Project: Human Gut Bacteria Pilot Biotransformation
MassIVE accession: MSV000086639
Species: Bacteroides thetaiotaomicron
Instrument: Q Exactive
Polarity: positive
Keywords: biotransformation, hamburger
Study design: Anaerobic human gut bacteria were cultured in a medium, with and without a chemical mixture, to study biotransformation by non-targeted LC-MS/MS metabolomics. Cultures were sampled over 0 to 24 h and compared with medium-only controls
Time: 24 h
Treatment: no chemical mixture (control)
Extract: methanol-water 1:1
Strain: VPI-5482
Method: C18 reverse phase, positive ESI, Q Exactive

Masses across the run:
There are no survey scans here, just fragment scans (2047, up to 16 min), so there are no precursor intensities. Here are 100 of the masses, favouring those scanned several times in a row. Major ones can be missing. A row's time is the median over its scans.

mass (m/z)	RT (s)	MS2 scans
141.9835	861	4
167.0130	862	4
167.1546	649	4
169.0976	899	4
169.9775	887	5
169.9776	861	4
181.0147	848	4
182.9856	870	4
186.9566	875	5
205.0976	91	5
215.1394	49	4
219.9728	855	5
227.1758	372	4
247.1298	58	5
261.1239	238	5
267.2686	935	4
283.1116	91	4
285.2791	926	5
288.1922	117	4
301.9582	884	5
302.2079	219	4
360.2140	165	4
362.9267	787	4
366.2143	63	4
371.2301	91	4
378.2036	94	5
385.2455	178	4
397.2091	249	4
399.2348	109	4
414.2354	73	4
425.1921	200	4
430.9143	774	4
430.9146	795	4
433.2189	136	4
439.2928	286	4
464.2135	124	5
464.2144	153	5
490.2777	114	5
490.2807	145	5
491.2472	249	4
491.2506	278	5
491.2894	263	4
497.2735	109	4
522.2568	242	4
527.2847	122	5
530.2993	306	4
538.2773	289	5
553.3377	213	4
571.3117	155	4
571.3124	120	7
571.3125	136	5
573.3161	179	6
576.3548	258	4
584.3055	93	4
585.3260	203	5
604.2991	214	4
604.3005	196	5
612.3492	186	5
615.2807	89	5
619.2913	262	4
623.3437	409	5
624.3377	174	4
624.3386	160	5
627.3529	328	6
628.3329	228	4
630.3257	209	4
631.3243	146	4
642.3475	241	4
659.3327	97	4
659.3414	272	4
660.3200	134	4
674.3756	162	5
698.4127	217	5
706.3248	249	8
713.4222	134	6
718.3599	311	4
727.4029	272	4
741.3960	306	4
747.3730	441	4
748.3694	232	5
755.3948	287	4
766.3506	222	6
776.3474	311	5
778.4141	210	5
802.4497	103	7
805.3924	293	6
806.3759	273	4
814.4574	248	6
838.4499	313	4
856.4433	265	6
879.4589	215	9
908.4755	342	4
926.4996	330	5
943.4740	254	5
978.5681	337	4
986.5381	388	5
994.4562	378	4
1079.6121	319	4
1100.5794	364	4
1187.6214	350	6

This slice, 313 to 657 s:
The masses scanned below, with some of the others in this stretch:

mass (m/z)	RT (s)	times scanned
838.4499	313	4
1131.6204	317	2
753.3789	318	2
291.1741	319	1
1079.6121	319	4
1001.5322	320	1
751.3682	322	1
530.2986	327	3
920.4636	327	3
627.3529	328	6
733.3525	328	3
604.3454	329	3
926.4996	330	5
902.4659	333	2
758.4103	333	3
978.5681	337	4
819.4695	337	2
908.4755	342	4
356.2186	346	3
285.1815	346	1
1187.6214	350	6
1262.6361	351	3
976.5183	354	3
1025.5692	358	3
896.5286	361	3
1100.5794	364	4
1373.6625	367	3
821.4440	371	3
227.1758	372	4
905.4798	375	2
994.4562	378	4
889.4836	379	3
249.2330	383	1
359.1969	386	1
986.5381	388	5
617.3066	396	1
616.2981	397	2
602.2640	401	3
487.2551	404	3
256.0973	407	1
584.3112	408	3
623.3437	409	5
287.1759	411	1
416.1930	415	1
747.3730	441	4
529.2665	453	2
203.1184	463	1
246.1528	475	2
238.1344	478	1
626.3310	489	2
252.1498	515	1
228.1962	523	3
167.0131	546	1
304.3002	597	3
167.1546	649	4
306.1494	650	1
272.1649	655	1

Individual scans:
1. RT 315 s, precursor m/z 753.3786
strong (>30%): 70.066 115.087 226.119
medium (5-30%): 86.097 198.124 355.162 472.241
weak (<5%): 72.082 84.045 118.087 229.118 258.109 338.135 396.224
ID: Likely formula C33H52N8O12 ([M+H]+, ion C33H53N8O12+). (p = 0.78). Likely class: Polypeptides.
Assigned peaks: 258.109 C10H16N3O5+; 226.119 C10H16N3O3+; 198.124 C9H16N3O2+; 118.087 C5H12NO2+; 115.087 C5H11N2O+; 86.097 C5H12N+; 72.082 C4H10N+; 70.066 C4H8N+
Chance of each structure for C33H52N8O12 [M+H]+: CC(C)CC(NC(=O)CNC(=O)C1CCC(=O)N1)C(=O)N1CCCC1C(=O)NC(CCC(N)=O)C(=O)NC(CCC(=O)O)C(=O)NC(C(=O)O)C(C)C (in silico) (6%); CCC(C)C(NC(=O)CNC(=O)C1CCC(=O)N1)C(=O)N1CCCC1C(=O)NC(CCC(N)=O)C(=O)NC(CCC(=O)O)C(=O)NC(C(=O)O)C(C)C (in silico) (4%); not listed (90%)

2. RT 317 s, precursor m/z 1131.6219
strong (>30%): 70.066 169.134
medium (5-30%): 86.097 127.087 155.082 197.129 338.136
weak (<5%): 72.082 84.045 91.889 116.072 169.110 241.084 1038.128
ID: Tentative composition C51H83N14O15+. (p = 0.57).
Assigned peaks: 197.129 C10H17N2O2+; 169.134 C9H17N2O+; 169.110 C7H13N4O+; 155.082 C7H11N2O2+; 127.087 C6H11N2O+; 86.097 C5H12N+; 84.045 C4H6NO+; 72.082 C4H10N+; 70.066 C4H8N+

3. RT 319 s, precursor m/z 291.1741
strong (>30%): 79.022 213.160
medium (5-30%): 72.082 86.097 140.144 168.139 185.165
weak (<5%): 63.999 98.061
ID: Tentative formulas, best first: C13H27N2O3S+ 0.86. If right, neutral C13H26N2O3S, [M+H]+. If C13H27N2O3S+: fragment formulas: 213.160 C11H21N2O2+, 185.165 C10H21N2O+, 168.139 C10H18NO+, 140.144 C9H18N+, 98.061 C5H8NO+, 86.097 C5H12N+, 79.022 C2H7OS+, 72.082 C4H10N+.

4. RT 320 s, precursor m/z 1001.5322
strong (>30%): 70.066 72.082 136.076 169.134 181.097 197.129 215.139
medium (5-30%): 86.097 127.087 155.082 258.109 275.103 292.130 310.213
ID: Likely CC(C)CC(NC(=O)C(NC(=O)C1CCCN1C(=O)C(CCC(=O)O)NC(=O)C(CCC(N)=O)NC(=O)C(N)Cc1ccc(O)cc1)C(C)C)C(=O)NCC(=O)N1CCCC1C(=O)NC(C(=O)O)C(C)C or a close isomer (C47H72N10O14, [M+H]+). (p = 0.74). Likely class: Carboxylic acids and derivatives.
Assigned peaks: 310.213 C16H28N3O3+; 292.130 C14H18N3O4+; 275.103 C14H15N2O4+; 258.109 C10H16N3O5+; 215.139 C10H19N2O3+; 197.129 C10H17N2O2+; 181.097 C9H13N2O2+; 169.134 C9H17N2O+; 155.082 C7H11N2O2+; 136.076 C8H10NO+; 127.087 C6H11N2O+; 86.097 C5H12N+; 72.082 C4H10N+; 70.066 C4H8N+

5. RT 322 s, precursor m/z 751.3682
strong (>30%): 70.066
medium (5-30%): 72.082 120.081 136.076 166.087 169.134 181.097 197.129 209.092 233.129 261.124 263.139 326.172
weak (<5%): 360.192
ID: Tentatively CC(C)C(NC(=O)C1CCCN1C(=O)C(N)Cc1ccc(O)cc1)C(=O)NC(CCC(=O)O)C(=O)N1CCCC1C(=O)NC(Cc1ccccc1)C(=O)O or a related isomer (C38H50N6O10, [M+H]+). (p = 0.63). Likely class: Carboxylic acids and derivatives.
Assigned peaks: 326.172 C15H24N3O5+; 263.139 C14H19N2O3+; 261.124 C14H17N2O3+; 233.129 C13H17N2O2+; 209.092 C10H13N2O3+; 197.129 C10H17N2O2+; 181.097 C9H13N2O2+; 169.134 C9H17N2O+; 166.087 C9H12NO2+; 136.076 C8H10NO+; 120.081 C8H10N+; 72.082 C4H10N+; 70.066 C4H8N+

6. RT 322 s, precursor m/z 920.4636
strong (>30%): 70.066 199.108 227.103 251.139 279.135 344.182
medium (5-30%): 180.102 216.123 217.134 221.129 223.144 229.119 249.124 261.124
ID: Unknown.

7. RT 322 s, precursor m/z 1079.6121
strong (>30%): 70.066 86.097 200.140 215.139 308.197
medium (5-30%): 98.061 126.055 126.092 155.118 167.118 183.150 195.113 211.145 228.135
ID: Tentatively CCC(C)C(NC(=O)C(N)CC(N)=O)C(=O)N1CCCC1C(=O)N1CCCC1C(=O)NC(CC(C)C)C(=O)NC(C(=O)NC(CCC(N)=O)C(=O)NC(C(=O)N1CCCC1C(=O)NC(C(=O)O)C(C)C)C(C)O)C(C)O or a related isomer (C49H82N12O15, [M+H]+). (p = 0.52).
Assigned peaks: 308.197 C16H26N3O3+; 228.135 C10H18N3O3+; 215.139 C10H19N2O3+; 211.145 C11H19N2O2+; 200.140 C9H18N3O2+; 195.113 C10H15N2O2+; 183.150 C10H19N2O+; 167.118 C9H15N2O+; 155.118 C8H15N2O+; 126.092 C7H12NO+; 126.055 C6H8NO2+; 98.061 C5H8NO+; 86.097 C5H12N+; 70.066 C4H8N+
Chance of each structure for C49H82N12O15 [M+H]+: CCC(C)C(NC(=O)C(N)CC(N)=O)C(=O)N1CCCC1C(=O)N1CCCC1C(=O)NC(CC(C)C)C(=O)NC(C(=O)NC(CCC(N)=O)C(=O)NC(C(=O)N1CCCC1C(=O)NC(C(=O)O)C(C)C)C(C)O)C(C)O (25%); not listed (75%)

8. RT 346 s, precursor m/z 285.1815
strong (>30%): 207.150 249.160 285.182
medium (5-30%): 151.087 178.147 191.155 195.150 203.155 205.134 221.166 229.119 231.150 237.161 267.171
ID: Likely formula C14H24N2O4 ([M+H]+, ion C14H25N2O4+). (p = 0.99). Likely class: Diazines.
Assigned peaks: 285.182 precursor; 267.171 C14H23N2O3+; 249.160 C14H21N2O2+; 237.161 C13H21N2O2+; 231.150 C14H19N2O+; 229.119 C10H17N2O4+; 221.166 C13H21N2O+; 207.150 C12H19N2O+; 205.134 C12H17N2O+; 203.155 C13H19N2+; 195.150 C11H19N2O+; 191.155 C12H19N2+; 151.087 C8H11N2O+

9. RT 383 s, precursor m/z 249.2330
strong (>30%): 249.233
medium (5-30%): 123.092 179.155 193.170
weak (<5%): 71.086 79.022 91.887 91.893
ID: Likely formula C16H28N2 ([M+H]+, ion C16H29N2+). (p = 0.82).
Assigned peaks: 249.233 precursor; 193.170 C12H21N2+; 179.155 C11H19N2+; 123.092 C7H11N2+; 71.086 C5H11+

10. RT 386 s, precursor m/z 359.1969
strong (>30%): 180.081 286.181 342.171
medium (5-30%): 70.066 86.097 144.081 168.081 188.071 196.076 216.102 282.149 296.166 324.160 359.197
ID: Likely formula C20H26N2O4 ([M+H]+, ion C20H27N2O4+). (p = 0.76).
Assigned peaks: 359.197 precursor; 342.171 C20H24NO4+; 324.160 C20H22NO3+; 296.166 C19H22NO2+; 286.181 C18H24NO2+; 282.149 C18H20NO2+; 216.102 C13H14NO2+; 196.076 C13H10NO+; 188.071 C11H10NO2+; 180.081 C13H10N+; 168.081 C12H10N+; 144.081 C10H10N+; 86.097 C5H12N+; 70.066 C4H8N+
Chance of each structure for C20H26N2O4 [M+H]+: O=C(O)CCCCCCCC1NC(C(=O)O)Cc2c1[nH]c1ccccc21 (in silico) (15%); not listed (85%)

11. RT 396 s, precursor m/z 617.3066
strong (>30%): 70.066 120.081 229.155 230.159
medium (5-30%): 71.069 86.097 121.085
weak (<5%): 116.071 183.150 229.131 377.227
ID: By mass alone: 120.081 C8H10N+, 86.097 C5H12N+.

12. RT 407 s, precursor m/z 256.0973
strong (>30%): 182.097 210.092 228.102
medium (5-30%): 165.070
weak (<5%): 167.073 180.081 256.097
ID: Likely formula C15H13NO3 ([M+H]+, ion C15H14NO3+). (p = 0.80).
Assigned peaks: 256.097 precursor; 228.102 C14H14NO2+; 210.092 C14H12NO+; 182.097 C13H12N+; 180.081 C13H10N+; 165.070 C13H9+
Chance of each structure for C15H13NO3 [M+H]+: O=Cc1ccc2n1C(Cc1ccccc1)C(=O)OC2 (31%); not listed (69%)

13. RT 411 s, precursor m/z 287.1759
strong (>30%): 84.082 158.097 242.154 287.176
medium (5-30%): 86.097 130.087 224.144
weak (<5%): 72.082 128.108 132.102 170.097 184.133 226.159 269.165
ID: Tentative composition C17H23N2O2+. (p = 0.53).
Assigned peaks: 287.176 precursor; 242.154 C16H20NO+; 226.159 C16H20N+; 224.144 C16H18N+; 184.133 C10H18NO2+; 170.097 C12H12N+; 158.097 C11H12N+; 132.102 C6H14NO2+; 130.087 C6H12NO2+; 128.108 C7H14NO+; 86.097 C5H12N+; 84.082 C5H10N+; 72.082 C4H10N+

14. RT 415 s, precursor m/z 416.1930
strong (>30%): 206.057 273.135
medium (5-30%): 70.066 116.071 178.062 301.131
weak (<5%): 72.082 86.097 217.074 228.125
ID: Likely formula C20H25N5O5 ([M+H]+, ion C20H26N5O5+). (p = 0.97). Likely class: Carboxylic acids and derivatives.
Assigned peaks: 301.131 C15H17N4O3+; 273.135 C14H17N4O2+; 206.057 C9H8N3O3+; 178.062 C8H8N3O2+; 116.071 C5H10NO2+; 86.097 C5H12N+; 70.066 C4H8N+

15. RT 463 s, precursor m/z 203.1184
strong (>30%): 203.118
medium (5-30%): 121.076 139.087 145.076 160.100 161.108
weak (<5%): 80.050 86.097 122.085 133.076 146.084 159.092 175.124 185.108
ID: Composition C12H15N2O+; not identified further. (p = 0.99).
Assigned peaks: 203.118 precursor; 185.108 C12H13N2+; 175.124 C11H15N2+; 161.108 C10H13N2+; 160.100 C10H12N2+•; 159.092 C10H11N2+; 146.084 C9H10N2+•; 145.076 C9H9N2+; 139.087 C7H11N2O+; 133.076 C8H9N2+; 121.076 C7H9N2+; 80.050 C5H6N+

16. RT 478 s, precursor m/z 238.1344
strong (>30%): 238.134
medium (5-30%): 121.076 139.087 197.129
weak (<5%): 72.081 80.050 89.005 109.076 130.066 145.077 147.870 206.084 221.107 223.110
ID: Likely formula C15H15N3 ([M+H]+, ion C15H16N3+). (p = 0.96). Likely class: Indoles and derivatives.
Assigned peaks: 238.134 precursor; 221.107 C15H13N2+; 130.066 C9H8N+; 121.076 C7H9N2+; 109.076 C6H9N2+; 80.050 C5H6N+; 72.081 C4H10N+
Chance of each structure for C15H15N3 [M+H]+: Cc1cnc(Cc2c[nH]c3ccccc23)c(C)n1 (in silico) (8%); Cc1cnc(C)c(Cc2c[nH]c3ccccc23)n1 (in silico) (7%); not listed (85%)

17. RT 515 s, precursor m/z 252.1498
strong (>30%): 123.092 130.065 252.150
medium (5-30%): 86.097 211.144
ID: Likely formula C16H17N3 ([M+H]+, ion C16H18N3+). (p = 0.99). Likely class: Indoles and derivatives.
Assigned peaks: 252.150 precursor; 130.065 C9H8N+; 123.092 C7H11N2+; 86.097 C5H12N+

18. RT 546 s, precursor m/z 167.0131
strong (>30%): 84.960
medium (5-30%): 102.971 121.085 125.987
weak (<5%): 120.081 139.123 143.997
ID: Likely inorganic or metal-containing ion. A better scan would help confirm this. (p = 0.78)

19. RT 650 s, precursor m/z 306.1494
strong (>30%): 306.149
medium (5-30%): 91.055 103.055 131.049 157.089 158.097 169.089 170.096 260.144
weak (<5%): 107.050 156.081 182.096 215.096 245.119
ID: Likely formula C20H19NO2 ([M+H]+, ion C20H20NO2+). (p = 0.98).
Assigned peaks: 306.149 precursor; 260.144 C19H18N+; 182.096 C13H12N+; 170.096 C12H12N+; 169.089 C12H11N+•; 158.097 C11H12N+; 157.089 C11H11N+•; 156.081 C11H10N+; 131.049 C9H7O+; 107.050 C7H7O+; 103.055 C8H7+; 91.055 C7H7+
Chance of each structure for C20H19NO2 [M+H]+: 2-(2-methyl-5-phenylpyrrol-1-yl)-3-phenylpropanoic acid, Cc1ccc(-c2ccccc2)n1C(Cc1ccccc1)C(=O)O (45%); not listed (55%)

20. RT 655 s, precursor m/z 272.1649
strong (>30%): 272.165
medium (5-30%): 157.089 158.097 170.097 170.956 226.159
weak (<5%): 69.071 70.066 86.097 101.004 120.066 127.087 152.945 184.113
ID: Likely formula C17H21NO2 ([M+H]+, ion C17H22NO2+). (p = 0.98).
Assigned peaks: 272.165 precursor; 226.159 C16H20N+; 184.113 C13H14N+; 170.097 C12H12N+; 158.097 C11H12N+; 157.089 C11H11N+•; 86.097 C5H12N+; 70.066 C4H8N+; 69.071 C5H9+

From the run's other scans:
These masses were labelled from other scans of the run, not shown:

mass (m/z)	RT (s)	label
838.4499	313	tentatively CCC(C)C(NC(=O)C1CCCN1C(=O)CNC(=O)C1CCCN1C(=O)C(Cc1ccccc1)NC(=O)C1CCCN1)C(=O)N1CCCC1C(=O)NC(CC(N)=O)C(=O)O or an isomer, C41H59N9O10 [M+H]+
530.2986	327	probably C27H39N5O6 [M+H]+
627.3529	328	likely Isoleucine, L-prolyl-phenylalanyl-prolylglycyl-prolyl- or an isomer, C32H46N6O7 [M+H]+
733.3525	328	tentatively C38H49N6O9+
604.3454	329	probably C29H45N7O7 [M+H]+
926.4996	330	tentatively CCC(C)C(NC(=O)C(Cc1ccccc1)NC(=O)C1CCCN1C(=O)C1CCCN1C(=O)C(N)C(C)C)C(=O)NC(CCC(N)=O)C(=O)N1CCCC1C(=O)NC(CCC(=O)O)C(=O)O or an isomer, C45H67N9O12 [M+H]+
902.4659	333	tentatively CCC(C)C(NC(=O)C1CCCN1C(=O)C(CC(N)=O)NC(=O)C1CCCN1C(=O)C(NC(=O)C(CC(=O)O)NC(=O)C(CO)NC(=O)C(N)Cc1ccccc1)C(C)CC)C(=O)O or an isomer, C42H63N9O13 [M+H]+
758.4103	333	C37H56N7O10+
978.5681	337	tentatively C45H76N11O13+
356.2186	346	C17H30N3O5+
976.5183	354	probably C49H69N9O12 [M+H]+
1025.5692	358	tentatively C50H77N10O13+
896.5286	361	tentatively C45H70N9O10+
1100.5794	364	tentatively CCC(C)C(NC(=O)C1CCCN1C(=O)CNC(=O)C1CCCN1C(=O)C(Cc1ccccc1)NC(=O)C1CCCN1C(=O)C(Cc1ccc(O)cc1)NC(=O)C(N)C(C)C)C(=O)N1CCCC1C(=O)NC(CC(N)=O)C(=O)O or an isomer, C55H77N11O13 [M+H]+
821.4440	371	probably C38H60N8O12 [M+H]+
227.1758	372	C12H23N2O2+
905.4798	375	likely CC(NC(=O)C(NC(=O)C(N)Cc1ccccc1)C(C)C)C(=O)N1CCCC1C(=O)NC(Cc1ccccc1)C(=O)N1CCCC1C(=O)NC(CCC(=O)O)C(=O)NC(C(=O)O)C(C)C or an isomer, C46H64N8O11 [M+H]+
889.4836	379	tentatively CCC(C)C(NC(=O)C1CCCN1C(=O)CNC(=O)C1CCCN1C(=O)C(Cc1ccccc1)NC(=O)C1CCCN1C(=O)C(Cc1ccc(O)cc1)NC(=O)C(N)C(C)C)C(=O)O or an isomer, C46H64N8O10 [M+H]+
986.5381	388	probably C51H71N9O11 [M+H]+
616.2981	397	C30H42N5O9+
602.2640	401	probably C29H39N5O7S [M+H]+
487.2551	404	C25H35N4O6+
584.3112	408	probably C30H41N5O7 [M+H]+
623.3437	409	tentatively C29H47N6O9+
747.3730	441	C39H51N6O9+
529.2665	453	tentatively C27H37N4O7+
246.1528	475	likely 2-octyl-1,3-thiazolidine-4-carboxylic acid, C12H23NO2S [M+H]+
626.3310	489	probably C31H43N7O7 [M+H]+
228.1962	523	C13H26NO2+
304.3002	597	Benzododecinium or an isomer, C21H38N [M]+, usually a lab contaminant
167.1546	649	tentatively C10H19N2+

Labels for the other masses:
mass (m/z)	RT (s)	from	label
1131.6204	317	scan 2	tentatively C51H83N14O15+
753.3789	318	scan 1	probably C33H52N8O12 [M+H]+
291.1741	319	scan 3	unlabelled
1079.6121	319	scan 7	tentatively CCC(C)C(NC(=O)C(N)CC(N)=O)C(=O)N1CCCC1C(=O)N1CCCC1C(=O)NC(CC(C)C)C(=O)NC(C(=O)NC(CCC(N)=O)C(=O)NC(C(=O)N1CCCC1C(=O)NC(C(=O)O)C(C)C)C(C)O)C(C)O or an isomer, C49H82N12O15 [M+H]+
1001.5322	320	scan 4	likely CC(C)CC(NC(=O)C(NC(=O)C1CCCN1C(=O)C(CCC(=O)O)NC(=O)C(CCC(N)=O)NC(=O)C(N)Cc1ccc(O)cc1)C(C)C)C(=O)NCC(=O)N1CCCC1C(=O)NC(C(=O)O)C(C)C or an isomer, C47H72N10O14 [M+H]+
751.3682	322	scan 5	tentatively CC(C)C(NC(=O)C1CCCN1C(=O)C(N)Cc1ccc(O)cc1)C(=O)NC(CCC(=O)O)C(=O)N1CCCC1C(=O)NC(Cc1ccccc1)C(=O)O or an isomer, C38H50N6O10 [M+H]+
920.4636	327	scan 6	unlabelled
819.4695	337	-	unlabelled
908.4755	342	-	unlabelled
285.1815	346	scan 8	probably C14H24N2O4 [M+H]+
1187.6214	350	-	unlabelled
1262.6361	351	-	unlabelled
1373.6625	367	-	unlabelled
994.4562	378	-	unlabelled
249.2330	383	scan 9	probably C16H28N2 [M+H]+
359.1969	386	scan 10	probably C20H26N2O4 [M+H]+
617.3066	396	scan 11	unlabelled
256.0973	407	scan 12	probably C15H13NO3 [M+H]+
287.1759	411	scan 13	tentatively C17H23N2O2+
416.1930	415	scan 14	probably C20H25N5O5 [M+H]+
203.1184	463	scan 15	C12H15N2O+
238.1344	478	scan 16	probably C15H15N3 [M+H]+
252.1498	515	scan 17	probably C16H17N3 [M+H]+
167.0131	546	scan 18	probably an inorganic or metal-containing ion
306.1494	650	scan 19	probably C20H19NO2 [M+H]+
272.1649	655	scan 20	probably C17H21NO2 [M+H]+